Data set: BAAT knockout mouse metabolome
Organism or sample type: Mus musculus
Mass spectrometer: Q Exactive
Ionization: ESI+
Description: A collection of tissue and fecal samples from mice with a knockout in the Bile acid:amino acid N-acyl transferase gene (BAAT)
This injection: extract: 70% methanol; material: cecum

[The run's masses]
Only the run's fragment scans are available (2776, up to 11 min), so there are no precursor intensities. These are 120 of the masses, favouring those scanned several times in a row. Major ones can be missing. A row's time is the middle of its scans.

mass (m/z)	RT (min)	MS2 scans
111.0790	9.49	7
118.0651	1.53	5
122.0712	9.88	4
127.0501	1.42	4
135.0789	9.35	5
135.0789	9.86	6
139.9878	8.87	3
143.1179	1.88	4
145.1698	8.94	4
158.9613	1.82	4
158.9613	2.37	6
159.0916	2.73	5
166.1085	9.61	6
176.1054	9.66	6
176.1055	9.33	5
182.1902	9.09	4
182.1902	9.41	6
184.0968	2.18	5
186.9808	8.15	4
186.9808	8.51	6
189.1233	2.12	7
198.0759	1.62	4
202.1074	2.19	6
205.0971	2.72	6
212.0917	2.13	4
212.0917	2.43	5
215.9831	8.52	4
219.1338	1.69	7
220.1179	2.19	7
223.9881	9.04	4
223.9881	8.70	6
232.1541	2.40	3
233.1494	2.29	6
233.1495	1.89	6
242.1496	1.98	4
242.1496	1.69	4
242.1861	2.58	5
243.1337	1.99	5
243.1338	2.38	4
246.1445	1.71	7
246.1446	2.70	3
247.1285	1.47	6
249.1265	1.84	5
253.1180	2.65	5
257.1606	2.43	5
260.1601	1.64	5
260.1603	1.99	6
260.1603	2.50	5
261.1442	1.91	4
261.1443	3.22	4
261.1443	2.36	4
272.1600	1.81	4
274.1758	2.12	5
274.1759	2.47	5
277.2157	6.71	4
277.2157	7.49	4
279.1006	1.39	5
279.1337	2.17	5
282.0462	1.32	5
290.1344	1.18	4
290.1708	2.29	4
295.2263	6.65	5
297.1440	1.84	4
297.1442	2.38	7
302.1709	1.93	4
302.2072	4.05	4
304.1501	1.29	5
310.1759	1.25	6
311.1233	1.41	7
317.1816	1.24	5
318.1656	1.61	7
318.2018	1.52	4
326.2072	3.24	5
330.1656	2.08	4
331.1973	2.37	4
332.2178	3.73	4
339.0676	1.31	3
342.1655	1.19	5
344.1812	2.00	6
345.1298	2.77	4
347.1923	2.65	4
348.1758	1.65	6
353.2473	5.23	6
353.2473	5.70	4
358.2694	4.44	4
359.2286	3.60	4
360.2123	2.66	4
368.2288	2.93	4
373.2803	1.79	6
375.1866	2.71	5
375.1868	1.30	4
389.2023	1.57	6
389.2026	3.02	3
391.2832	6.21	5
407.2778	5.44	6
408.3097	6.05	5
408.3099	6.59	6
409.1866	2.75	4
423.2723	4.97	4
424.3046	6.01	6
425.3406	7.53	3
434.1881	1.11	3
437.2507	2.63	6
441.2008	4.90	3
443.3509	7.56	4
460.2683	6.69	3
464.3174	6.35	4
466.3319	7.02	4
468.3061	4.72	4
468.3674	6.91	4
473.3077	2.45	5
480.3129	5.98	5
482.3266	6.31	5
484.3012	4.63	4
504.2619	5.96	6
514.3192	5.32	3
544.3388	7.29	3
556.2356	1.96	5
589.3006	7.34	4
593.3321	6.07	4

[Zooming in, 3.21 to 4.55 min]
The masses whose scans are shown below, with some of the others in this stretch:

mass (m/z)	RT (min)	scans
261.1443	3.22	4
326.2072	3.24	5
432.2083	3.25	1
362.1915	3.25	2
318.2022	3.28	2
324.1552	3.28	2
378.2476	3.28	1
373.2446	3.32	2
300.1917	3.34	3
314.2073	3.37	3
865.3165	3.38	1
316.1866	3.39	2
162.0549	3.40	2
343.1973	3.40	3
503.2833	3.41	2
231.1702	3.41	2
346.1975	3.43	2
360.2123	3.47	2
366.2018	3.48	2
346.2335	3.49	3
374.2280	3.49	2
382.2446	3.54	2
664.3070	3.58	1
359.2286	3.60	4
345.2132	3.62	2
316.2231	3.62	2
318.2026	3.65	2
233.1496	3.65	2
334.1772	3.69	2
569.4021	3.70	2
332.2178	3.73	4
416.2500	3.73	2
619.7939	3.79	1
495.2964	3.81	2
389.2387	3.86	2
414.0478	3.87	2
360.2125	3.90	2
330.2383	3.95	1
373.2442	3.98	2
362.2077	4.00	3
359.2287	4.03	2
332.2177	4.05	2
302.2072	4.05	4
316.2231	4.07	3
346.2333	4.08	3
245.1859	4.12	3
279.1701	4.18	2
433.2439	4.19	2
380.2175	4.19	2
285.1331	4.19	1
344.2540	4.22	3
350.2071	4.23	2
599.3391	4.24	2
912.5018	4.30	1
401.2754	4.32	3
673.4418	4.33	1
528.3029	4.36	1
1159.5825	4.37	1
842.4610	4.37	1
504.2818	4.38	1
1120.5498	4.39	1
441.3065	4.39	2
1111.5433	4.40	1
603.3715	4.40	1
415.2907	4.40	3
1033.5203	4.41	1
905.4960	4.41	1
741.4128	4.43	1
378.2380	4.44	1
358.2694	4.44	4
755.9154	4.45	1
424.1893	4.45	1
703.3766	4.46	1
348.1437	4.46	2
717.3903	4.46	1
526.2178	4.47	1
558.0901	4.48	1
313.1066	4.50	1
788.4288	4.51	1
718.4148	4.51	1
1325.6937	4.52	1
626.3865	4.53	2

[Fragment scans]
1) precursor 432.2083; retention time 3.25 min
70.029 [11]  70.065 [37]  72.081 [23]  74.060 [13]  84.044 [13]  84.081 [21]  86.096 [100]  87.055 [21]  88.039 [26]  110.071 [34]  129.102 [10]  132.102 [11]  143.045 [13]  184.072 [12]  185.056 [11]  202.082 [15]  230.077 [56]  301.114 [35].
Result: Small ions: 143.045 C5H7N2O3+, 132.102 C6H14NO2+, 129.102 C6H13N2O+, 110.071 C5H8N3+, 88.039 C3H6NO2+, 87.055 C3H7N2O+, 86.096 C5H12N+, 84.081 C5H10N+, 84.044 C4H6NO+, 74.060 C3H8NO+, 72.081 C4H10N+, 70.065 C4H8N+, 70.029 C3H4NO+. Often a marker: 110.071 (histidine immonium), 84.081 (lysine or pipecolate immonium), 70.065 (proline immonium); isomers are possible.

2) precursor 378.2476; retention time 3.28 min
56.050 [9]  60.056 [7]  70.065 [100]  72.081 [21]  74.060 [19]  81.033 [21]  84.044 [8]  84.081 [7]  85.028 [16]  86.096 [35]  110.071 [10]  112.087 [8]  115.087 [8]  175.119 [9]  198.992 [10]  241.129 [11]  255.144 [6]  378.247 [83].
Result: Small ions: 115.087 C5H11N2O+, 112.087 C5H10N3+, 110.071 C5H8N3+, 86.096 C5H12N+, 85.028 C4H5O2+, 84.081 C5H10N+, 84.044 C4H6NO+, 81.033 C5H5O+, 74.060 C3H8NO+, 72.081 C4H10N+, 70.065 C4H8N+, 56.050 C3H6N+. Often a marker: 86.096 (leucine or isoleucine immonium), 70.065 (proline immonium); isomers are possible. Ranked ion formulas (unconfirmed): C18H36NO7+, score 0.30.

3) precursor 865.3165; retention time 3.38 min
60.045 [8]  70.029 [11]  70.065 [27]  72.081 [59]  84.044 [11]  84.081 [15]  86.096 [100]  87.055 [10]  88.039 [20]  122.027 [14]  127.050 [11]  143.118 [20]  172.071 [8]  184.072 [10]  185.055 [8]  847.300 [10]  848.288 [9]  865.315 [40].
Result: Small ions: 172.071 C6H10N3O3+, 143.118 C7H15N2O+, 127.050 C5H7N2O2+, 88.039 C3H6NO2+, 87.055 C3H7N2O+, 86.096 C5H12N+, 84.081 C5H10N+, 84.044 C4H6NO+, 72.081 C4H10N+, 70.065 C4H8N+, 70.029 C3H4NO+, 60.045 C2H6NO+. Often a marker: 70.065 (proline immonium); isomers are possible.

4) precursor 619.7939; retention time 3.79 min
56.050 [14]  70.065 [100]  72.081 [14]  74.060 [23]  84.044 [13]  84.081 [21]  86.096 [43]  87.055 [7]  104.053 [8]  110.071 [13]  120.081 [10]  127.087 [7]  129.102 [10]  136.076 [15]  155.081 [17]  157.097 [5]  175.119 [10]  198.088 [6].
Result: Small ions: 157.097 C7H13N2O2+, 155.081 C7H11N2O2+, 136.076 C8H10NO+, 129.102 C6H13N2O+, 127.087 C6H11N2O+, 120.081 C8H10N+, 110.071 C5H8N3+, 87.055 C3H7N2O+, 86.096 C5H12N+, 84.081 C5H10N+, 84.044 C4H6NO+, 74.060 C3H8NO+, 72.081 C4H10N+, 70.065 C4H8N+, 56.050 C3H6N+. Often a marker: 136.076 (tyrosine immonium), 86.096 (leucine or isoleucine immonium), 84.081 (lysine or pipecolate immonium); isomers are possible.

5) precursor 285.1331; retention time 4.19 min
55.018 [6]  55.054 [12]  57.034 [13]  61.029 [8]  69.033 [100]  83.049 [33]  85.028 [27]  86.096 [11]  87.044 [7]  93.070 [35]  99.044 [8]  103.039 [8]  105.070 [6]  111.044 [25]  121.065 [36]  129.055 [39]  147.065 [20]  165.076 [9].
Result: Small ions: 165.076 C6H13O5+, 129.055 C6H9O3+, 121.065 C8H9O+, 111.044 C6H7O2+, 105.070 C8H9+, 103.039 C4H7O3+, 99.044 C5H7O2+, 93.070 C7H9+, 87.044 C4H7O2+, 86.096 C5H12N+, 85.028 C4H5O2+, 83.049 C5H7O+, 69.033 C4H5O+, 61.029 C2H5O2+, 57.034 C3H5O+, 55.054 C4H7+, 55.018 C3H3O+.

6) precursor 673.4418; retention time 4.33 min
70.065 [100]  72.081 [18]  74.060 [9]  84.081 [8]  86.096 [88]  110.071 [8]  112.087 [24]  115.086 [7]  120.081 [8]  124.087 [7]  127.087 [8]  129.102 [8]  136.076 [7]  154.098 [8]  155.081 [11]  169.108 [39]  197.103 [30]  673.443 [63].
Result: Small ions: 169.108 C7H13N4O+, 155.081 C7H11N2O2+, 154.098 C7H12N3O+, 136.076 C8H10NO+, 129.102 C6H13N2O+, 127.087 C6H11N2O+, 124.087 C6H10N3+, 120.081 C8H10N+, 115.086 C5H11N2O+, 112.087 C5H10N3+, 110.071 C5H8N3+, 86.096 C5H12N+, 84.081 C5H10N+, 74.060 C3H8NO+, 72.081 C4H10N+, 70.065 C4H8N+. Often a marker: 86.096 (leucine or isoleucine immonium), 70.065 (proline immonium); isomers are possible.

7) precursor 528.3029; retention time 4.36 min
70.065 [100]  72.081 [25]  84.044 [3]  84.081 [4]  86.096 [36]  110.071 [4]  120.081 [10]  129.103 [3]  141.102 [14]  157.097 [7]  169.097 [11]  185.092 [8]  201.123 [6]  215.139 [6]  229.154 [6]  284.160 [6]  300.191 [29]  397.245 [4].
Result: Likely formula C24H41N5O8 ([M+H]+, ion C24H42N5O8+). (p = 0.85).
Peak formulas, by exact mass: 70.065 = C4H8N+; 72.081 = C4H10N+; 86.096 = C5H12N+; 120.081 = C8H10N+; 141.102 = C7H13N2O+; 157.097 = C7H13N2O2+; 169.097 = C8H13N2O2+; 185.092 = C8H13N2O3+; 201.123 = C9H17N2O3+; 215.139 = C10H19N2O3+; 229.154 = C11H21N2O3+; 284.160 = C13H22N3O4+; 300.191 = C14H26N3O4+

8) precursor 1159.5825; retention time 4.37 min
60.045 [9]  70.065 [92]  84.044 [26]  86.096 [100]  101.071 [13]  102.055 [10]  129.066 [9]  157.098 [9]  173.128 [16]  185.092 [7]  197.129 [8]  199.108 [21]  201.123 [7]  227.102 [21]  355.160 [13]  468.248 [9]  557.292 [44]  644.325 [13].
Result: Small ions: 173.128 C8H17N2O2+, 129.066 C5H9N2O2+, 102.055 C4H8NO2+, 101.071 C4H9N2O+, 86.096 C5H12N+, 84.044 C4H6NO+, 70.065 C4H8N+, 60.045 C2H6NO+. Often a marker: 86.096 (leucine or isoleucine immonium), 84.044 (glutamate or glutamine fragment), 70.065 (proline immonium); isomers are possible.

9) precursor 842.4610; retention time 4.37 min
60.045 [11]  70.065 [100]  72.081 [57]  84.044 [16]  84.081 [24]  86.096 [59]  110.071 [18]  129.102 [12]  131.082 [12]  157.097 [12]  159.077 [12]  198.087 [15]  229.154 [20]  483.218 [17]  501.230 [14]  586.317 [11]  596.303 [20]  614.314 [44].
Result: Ion formula probably C37H64N9O13+. (p = 0.56).
Peak formulas, by exact mass: 60.045 = C2H6NO+; 70.065 = C4H8N+; 72.081 = C4H10N+; 84.044 = C4H6NO+; 84.081 = C5H10N+; 86.096 = C5H12N+; 110.071 = C5H8N3+; 129.102 = C6H13N2O+; 131.082 = C5H11N2O2+; 157.097 = C7H13N2O2+; 159.077 = C6H11N2O3+; 198.087 = C8H12N3O3+; 229.154 = C11H21N2O3+

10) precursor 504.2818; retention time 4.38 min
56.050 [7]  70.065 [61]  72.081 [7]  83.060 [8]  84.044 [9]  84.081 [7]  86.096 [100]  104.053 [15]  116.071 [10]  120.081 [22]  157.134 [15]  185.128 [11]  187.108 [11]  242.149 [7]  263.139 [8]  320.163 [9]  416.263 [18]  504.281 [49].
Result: Likely formula C25H37N5O6 ([M+H]+, ion C25H38N5O6+). This scan alone may not settle the call. (p = 0.84).
Peak formulas, by exact mass: 56.050 = C3H6N+; 70.065 = C4H8N+; 72.081 = C4H10N+; 83.060 = C4H7N2+; 84.044 = C4H6NO+; 84.081 = C5H10N+; 86.096 = C5H12N+; 116.071 = C5H10NO2+; 120.081 = C8H10N+; 157.134 = C8H17N2O+; 185.128 = C9H17N2O2+; 187.108 = C8H15N2O3+; 242.149 = C11H20N3O3+; 263.139 = C14H19N2O3+; 504.281 = C25H38N5O6+ (precursor)
Ranked candidates for C25H37N5O6 [M+H]+: CCC(C)C(NC(=O)CN)C(=O)NC(Cc1ccccc1)C(=O)N1CCCC1C(=O)NC(C)C(=O)O (in silico): 15%; not listed: 85%

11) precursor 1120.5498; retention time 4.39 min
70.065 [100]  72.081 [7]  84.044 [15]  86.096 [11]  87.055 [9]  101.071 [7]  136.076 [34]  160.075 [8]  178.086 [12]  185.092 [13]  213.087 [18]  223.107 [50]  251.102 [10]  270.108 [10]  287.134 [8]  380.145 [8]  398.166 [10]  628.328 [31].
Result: Small ions: 136.076 C8H10NO+, 101.071 C4H9N2O+, 87.055 C3H7N2O+, 86.096 C5H12N+, 84.044 C4H6NO+, 72.081 C4H10N+, 70.065 C4H8N+. Often a marker: 136.076 (tyrosine immonium), 84.044 (glutamate or glutamine fragment), 70.065 (proline immonium); isomers are possible.

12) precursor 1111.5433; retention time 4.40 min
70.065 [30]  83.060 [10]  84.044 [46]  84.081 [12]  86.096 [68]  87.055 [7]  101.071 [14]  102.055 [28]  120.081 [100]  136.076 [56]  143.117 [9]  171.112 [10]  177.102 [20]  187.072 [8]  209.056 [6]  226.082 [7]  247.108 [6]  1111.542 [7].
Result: Small ions: 143.117 C7H15N2O+, 136.076 C8H10NO+, 120.081 C8H10N+, 102.055 C4H8NO2+, 101.071 C4H9N2O+, 87.055 C3H7N2O+, 86.096 C5H12N+, 84.081 C5H10N+, 84.044 C4H6NO+, 83.060 C4H7N2+, 70.065 C4H8N+. Often a marker: 136.076 (tyrosine immonium), 120.081 (phenylalanine immonium), 86.096 (leucine or isoleucine immonium); isomers are possible.

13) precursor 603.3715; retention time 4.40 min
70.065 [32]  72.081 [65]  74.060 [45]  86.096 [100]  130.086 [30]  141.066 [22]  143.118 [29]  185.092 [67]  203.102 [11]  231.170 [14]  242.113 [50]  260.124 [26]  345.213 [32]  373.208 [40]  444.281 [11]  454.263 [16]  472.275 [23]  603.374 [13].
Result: Ion formula probably C27H51N6O9+. (p = 0.62).
Peak formulas, by exact mass: 70.065 = C4H8N+; 72.081 = C4H10N+; 74.060 = C3H8NO+; 86.096 = C5H12N+; 130.086 = C6H12NO2+; 141.066 = C6H9N2O2+; 143.118 = C7H15N2O+; 185.092 = C8H13N2O3+; 203.102 = C8H15N2O4+; 231.170 = C11H23N2O3+; 242.113 = C10H16N3O4+; 260.124 = C10H18N3O5+; 345.213 = C15H29N4O5+; 373.208 = C16H29N4O6+; 444.281 = C20H38N5O6+; 472.275 = C21H38N5O7+; 603.374 = C27H51N6O9+ (precursor)

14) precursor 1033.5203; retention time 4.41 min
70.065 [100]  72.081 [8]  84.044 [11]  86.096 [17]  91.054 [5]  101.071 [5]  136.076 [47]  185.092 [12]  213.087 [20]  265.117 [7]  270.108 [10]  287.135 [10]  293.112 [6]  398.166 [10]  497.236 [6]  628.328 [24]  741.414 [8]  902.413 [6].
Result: Likely formula C47H72N10O16 ([M+H]+, ion C47H73N10O16+). (p = 0.88).
Peak formulas, by exact mass: 70.065 = C4H8N+; 72.081 = C4H10N+; 84.044 = C4H6NO+; 86.096 = C5H12N+; 91.054 = C7H7+; 101.071 = C4H9N2O+; 136.076 = C8H10NO+; 185.092 = C8H13N2O3+; 213.087 = C9H13N2O4+; 265.117 = C13H17N2O4+; 270.108 = C11H16N3O5+; 902.413 = C42H60N7O15+

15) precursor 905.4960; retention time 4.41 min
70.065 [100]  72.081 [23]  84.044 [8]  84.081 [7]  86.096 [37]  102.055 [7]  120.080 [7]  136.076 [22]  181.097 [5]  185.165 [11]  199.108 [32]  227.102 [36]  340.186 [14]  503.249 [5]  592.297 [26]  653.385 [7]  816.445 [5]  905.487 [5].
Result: Small ions: 136.076 C8H10NO+, 120.080 C8H10N+, 102.055 C4H8NO2+, 86.096 C5H12N+, 84.081 C5H10N+, 84.044 C4H6NO+, 72.081 C4H10N+, 70.065 C4H8N+. Often a marker: 136.076 (tyrosine immonium), 86.096 (leucine or isoleucine immonium), 70.065 (proline immonium); isomers are possible.

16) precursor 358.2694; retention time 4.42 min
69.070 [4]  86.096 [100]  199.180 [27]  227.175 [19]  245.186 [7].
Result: Likely formula C18H35N3O4 ([M+H]+, ion C18H36N3O4+). (p = 0.99).
Peak formulas, by exact mass: 69.070 = C5H9+; 86.096 = C5H12N+; 199.180 = C11H23N2O+; 227.175 = C12H23N2O2+; 245.186 = C12H25N2O3+
Ranked candidates for C18H35N3O4 [M+H]+: Leu-leu-leu, CC(C)CC(N)C(=O)NC(CC(C)C)C(=O)NC(CC(C)C)C(=O)O: 15%; Ile-Ile-Ile, CCC(C)C(N)C(=O)NC(C(=O)NC(C(=O)O)C(C)CC)C(C)CC: 4%; not listed: 81%

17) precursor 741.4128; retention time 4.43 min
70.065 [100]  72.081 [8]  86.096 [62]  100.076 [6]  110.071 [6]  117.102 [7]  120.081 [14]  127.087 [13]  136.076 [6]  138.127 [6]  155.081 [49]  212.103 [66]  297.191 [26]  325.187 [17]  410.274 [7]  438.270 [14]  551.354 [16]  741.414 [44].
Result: Small ions: 155.081 C7H11N2O2+, 138.127 C9H16N+, 136.076 C8H10NO+, 127.087 C6H11N2O+, 120.081 C8H10N+, 117.102 C5H13N2O+, 110.071 C5H8N3+, 100.076 C5H10NO+, 86.096 C5H12N+, 72.081 C4H10N+, 70.065 C4H8N+. Often a marker: 86.096 (leucine or isoleucine immonium), 70.065 (proline immonium); isomers are possible.

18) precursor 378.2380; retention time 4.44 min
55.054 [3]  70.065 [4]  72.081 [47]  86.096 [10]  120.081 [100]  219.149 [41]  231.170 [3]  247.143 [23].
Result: [M+H]+ of C20H31N3O4; a weak lead is Phe-Leu-Val, CC(C)CC(NC(=O)C(N)Cc1ccccc1)C(=O)NC(C(=O)O)C(C)C or something close to it. (p = 0.53). Class: Polypeptides.
Peak formulas, by exact mass: 72.081 = C4H10N+; 86.096 = C5H12N+; 120.081 = C8H10N+; 219.149 = C13H19N2O+; 247.143 = C14H19N2O2+

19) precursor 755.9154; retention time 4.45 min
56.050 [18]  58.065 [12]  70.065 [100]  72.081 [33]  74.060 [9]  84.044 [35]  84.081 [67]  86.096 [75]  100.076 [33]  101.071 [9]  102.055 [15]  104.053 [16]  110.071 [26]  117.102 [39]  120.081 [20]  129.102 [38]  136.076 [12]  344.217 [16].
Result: Small ions: 136.076 C8H10NO+, 129.102 C6H13N2O+, 120.081 C8H10N+, 117.102 C5H13N2O+, 110.071 C5H8N3+, 102.055 C4H8NO2+, 101.071 C4H9N2O+, 100.076 C5H10NO+, 86.096 C5H12N+, 84.081 C5H10N+, 84.044 C4H6NO+, 74.060 C3H8NO+, 72.081 C4H10N+, 70.065 C4H8N+, 58.065 C3H8N+, 56.050 C3H6N+. Often a marker: 120.081 (phenylalanine immonium), 110.071 (histidine immonium), 86.096 (leucine or isoleucine immonium); isomers are possible.

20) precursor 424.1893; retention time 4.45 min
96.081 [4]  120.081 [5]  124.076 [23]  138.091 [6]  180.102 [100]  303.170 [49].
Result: Ranked ion formulas (unconfirmed): C20H30N3O5S+, score 0.52. If right, neutral C20H29N3O5S, [M+H]+. If C20H30N3O5S+: fragment formulas: 303.170 C17H23N2O3+, 180.102 C10H14NO2+, 138.091 C8H12NO+, 124.076 C7H10NO+, 120.081 C8H10N+.

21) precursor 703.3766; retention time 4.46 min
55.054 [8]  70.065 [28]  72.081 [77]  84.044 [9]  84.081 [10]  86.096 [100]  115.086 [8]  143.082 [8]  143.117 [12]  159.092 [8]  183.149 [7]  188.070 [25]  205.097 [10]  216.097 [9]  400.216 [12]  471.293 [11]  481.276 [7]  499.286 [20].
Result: Ion formula probably C33H51N8O9+. (p = 0.55).
Peak formulas, by exact mass: 55.054 = C4H7+; 70.065 = C4H8N+; 72.081 = C4H10N+; 84.044 = C4H6NO+; 84.081 = C5H10N+; 86.096 = C5H12N+; 115.086 = C5H11N2O+; 143.082 = C6H11N2O2+; 143.117 = C7H15N2O+; 159.092 = C10H11N2+; 183.149 = C10H19N2O+; 188.070 = C11H10NO2+; 205.097 = C11H13N2O2+; 216.097 = C8H14N3O4+; 481.276 = C22H37N6O6+; 499.286 = C22H39N6O7+

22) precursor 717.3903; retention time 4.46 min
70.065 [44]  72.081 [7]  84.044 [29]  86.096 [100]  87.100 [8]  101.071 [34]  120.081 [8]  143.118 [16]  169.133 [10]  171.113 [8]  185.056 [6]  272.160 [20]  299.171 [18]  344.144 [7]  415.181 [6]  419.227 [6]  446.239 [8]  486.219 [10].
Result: Likely formula C34H52N8O9 ([M+H]+, ion C34H53N8O9+). (p = 0.70).
Peak formulas, by exact mass: 70.065 = C4H8N+; 72.081 = C4H10N+; 84.044 = C4H6NO+; 86.096 = C5H12N+; 101.071 = C4H9N2O+; 120.081 = C8H10N+; 143.118 = C7H15N2O+; 169.133 = C9H17N2O+; 171.113 = C8H15N2O2+; 185.056 = C7H9N2O4+; 272.160 = C12H22N3O4+; 415.181 = C17H27N4O8+; 486.219 = C20H32N5O9+

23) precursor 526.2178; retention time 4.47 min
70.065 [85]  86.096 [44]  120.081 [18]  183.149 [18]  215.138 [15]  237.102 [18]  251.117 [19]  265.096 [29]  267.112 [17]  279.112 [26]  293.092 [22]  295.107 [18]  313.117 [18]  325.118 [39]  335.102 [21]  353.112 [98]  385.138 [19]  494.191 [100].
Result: Ion formula probably C27H32N3O8+. (p = 0.53).
Peak formulas, by exact mass: 70.065 = C4H8N+; 86.096 = C5H12N+; 120.081 = C8H10N+; 183.149 = C10H19N2O+; 215.138 = C10H19N2O3+; 237.102 = C15H13N2O+; 251.117 = C16H15N2O+; 265.096 = C16H13N2O2+; 267.112 = C16H15N2O2+; 279.112 = C17H15N2O2+; 293.092 = C17H13N2O3+; 295.107 = C17H15N2O3+; 313.117 = C17H17N2O4+; 325.118 = C18H17N2O4+; 335.102 = C19H15N2O4+; 353.112 = C19H17N2O5+; 385.138 = C20H21N2O6+; 494.191 = C26H28N3O7+

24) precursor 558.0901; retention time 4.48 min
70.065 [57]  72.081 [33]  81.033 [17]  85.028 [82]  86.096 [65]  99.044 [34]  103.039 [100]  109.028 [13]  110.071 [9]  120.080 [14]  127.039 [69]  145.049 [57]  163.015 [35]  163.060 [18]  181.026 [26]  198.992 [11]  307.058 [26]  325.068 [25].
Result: Small ions: 145.049 C6H9O4+, 127.039 C6H7O3+, 120.080 C8H10N+, 110.071 C5H8N3+, 109.028 C6H5O2+, 103.039 C4H7O3+, 99.044 C5H7O2+, 86.096 C5H12N+, 85.028 C4H5O2+, 81.033 C5H5O+, 72.081 C4H10N+, 70.065 C4H8N+. Often a marker: 86.096 (leucine or isoleucine immonium), 70.065 (proline immonium); isomers are possible.

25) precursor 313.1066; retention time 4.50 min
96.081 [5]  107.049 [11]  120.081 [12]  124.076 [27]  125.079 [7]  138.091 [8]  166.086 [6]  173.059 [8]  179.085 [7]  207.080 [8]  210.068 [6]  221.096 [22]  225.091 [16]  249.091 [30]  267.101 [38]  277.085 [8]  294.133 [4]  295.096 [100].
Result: Neutral losses: H2O to 295.096, CH2O2 to 267.101, CH2O2 + H2O to 249.091. Small ions: 138.091 C8H12NO+, 124.076 C7H10NO+, 120.081 C8H10N+, 107.049 C7H7O+. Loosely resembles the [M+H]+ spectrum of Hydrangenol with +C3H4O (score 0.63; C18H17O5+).

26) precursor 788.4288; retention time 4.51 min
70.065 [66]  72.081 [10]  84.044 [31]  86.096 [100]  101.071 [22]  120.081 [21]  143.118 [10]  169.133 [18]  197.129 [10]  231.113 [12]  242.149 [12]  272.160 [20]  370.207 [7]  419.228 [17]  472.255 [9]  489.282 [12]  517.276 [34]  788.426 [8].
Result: Likely formula C37H57N9O10 ([M+H]+, ion C37H58N9O10+). (p = 0.80). Class: Polypeptides.
Peak formulas, by exact mass: 70.065 = C4H8N+; 72.081 = C4H10N+; 84.044 = C4H6NO+; 86.096 = C5H12N+; 101.071 = C4H9N2O+; 120.081 = C8H10N+; 143.118 = C7H15N2O+; 169.133 = C9H17N2O+; 197.129 = C10H17N2O2+; 231.113 = C13H15N2O2+; 242.149 = C11H20N3O3+; 272.160 = C12H22N3O4+; 788.426 = C37H58N9O10+ (precursor)

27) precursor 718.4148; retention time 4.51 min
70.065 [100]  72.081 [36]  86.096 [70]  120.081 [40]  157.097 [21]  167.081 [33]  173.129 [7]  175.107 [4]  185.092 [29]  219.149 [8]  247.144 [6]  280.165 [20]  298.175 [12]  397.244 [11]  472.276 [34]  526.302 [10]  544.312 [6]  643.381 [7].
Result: Likely formula C35H55N7O9 ([M+H]+, ion C35H56N7O9+). (p = 0.73).
Peak formulas, by exact mass: 70.065 = C4H8N+; 72.081 = C4H10N+; 86.096 = C5H12N+; 120.081 = C8H10N+; 157.097 = C7H13N2O2+; 167.081 = C8H11N2O2+; 173.129 = C8H17N2O2+; 185.092 = C8H13N2O3+; 219.149 = C13H19N2O+; 247.144 = C14H19N2O2+; 280.165 = C14H22N3O3+; 298.175 = C14H24N3O4+; 472.276 = C21H38N5O7+; 544.312 = C28H42N5O6+; 643.381 = C33H51N6O7+

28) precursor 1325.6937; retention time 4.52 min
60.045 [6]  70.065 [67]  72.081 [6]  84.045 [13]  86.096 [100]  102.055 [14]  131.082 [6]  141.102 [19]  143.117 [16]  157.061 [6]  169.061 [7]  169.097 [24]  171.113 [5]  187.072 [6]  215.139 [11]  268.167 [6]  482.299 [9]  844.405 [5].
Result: Small ions: 171.113 C8H15N2O2+, 169.097 C8H13N2O2+, 169.061 C7H9N2O3+, 141.102 C7H13N2O+, 131.082 C5H11N2O2+, 102.055 C4H8NO2+, 86.096 C5H12N+, 84.045 C4H6NO+, 72.081 C4H10N+, 70.065 C4H8N+, 60.045 C2H6NO+. Often a marker: 86.096 (leucine or isoleucine immonium), 70.065 (proline immonium); isomers are possible.

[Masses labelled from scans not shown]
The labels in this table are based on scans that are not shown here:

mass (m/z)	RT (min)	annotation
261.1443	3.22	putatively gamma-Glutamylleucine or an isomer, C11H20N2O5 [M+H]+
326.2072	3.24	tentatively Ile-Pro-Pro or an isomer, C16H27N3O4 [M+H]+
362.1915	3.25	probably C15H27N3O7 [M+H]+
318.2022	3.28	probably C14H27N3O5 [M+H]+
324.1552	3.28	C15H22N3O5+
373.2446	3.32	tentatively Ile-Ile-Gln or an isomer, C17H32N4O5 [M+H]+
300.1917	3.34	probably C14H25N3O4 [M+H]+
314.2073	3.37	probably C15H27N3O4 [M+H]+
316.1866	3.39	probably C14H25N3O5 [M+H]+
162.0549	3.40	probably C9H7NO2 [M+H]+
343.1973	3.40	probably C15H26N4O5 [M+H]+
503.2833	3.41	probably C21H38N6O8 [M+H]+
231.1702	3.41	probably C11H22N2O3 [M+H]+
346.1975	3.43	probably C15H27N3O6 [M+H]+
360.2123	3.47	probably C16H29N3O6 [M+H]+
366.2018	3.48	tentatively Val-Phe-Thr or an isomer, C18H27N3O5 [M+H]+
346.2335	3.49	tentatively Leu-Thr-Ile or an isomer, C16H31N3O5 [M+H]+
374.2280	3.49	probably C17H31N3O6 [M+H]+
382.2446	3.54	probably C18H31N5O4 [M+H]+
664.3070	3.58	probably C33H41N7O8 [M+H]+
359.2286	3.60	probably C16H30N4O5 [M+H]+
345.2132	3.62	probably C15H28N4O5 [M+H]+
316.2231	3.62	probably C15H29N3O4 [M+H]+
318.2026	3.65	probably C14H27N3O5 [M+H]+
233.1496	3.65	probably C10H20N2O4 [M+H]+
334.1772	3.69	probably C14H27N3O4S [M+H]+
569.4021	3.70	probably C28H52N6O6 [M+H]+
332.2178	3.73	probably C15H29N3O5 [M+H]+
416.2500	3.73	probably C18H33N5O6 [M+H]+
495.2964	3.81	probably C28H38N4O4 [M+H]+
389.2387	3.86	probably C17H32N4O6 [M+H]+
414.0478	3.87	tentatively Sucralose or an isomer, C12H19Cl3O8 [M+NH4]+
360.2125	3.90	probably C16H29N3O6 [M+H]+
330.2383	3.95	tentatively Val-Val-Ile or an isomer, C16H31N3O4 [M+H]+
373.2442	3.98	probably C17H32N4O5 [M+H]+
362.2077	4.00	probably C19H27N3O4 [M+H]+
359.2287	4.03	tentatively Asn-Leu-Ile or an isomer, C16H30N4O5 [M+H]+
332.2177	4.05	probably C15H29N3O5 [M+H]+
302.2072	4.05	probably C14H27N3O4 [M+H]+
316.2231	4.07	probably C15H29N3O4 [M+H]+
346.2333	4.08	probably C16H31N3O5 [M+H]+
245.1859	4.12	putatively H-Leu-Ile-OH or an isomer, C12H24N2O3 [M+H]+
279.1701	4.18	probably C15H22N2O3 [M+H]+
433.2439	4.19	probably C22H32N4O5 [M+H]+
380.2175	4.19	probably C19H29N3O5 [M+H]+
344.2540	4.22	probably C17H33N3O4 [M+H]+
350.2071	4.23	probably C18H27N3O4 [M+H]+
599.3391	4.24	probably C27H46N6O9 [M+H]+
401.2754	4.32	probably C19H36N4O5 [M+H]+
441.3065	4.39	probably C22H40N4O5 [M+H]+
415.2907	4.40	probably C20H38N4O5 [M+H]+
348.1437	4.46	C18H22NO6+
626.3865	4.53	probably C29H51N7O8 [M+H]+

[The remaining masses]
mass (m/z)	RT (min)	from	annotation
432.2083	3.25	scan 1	unlabelled
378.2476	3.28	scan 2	unlabelled
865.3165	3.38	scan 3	unlabelled
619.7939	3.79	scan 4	unlabelled
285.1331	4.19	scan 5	unlabelled
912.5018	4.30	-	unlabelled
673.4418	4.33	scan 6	unlabelled
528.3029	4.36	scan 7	probably C24H41N5O8 [M+H]+
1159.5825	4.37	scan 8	unlabelled
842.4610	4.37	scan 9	tentatively C37H64N9O13+
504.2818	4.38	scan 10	probably C25H37N5O6 [M+H]+
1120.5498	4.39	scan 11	unlabelled
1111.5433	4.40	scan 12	unlabelled
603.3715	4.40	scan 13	tentatively C27H51N6O9+
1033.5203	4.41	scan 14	probably C47H72N10O16 [M+H]+
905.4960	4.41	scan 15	unlabelled
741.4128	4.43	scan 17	unlabelled
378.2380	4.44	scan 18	tentatively Phe-Leu-Val or an isomer, C20H31N3O4 [M+H]+
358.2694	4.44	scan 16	probably C18H35N3O4 [M+H]+
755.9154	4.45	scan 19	unlabelled
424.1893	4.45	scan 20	unlabelled
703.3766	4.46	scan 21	tentatively C33H51N8O9+
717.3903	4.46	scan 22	probably C34H52N8O9 [M+H]+
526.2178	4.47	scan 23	tentatively C27H32N3O8+
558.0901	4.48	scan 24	unlabelled
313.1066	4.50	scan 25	unlabelled
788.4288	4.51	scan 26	probably C37H57N9O10 [M+H]+
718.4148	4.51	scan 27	probably C35H55N7O9 [M+H]+
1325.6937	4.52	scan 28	unlabelled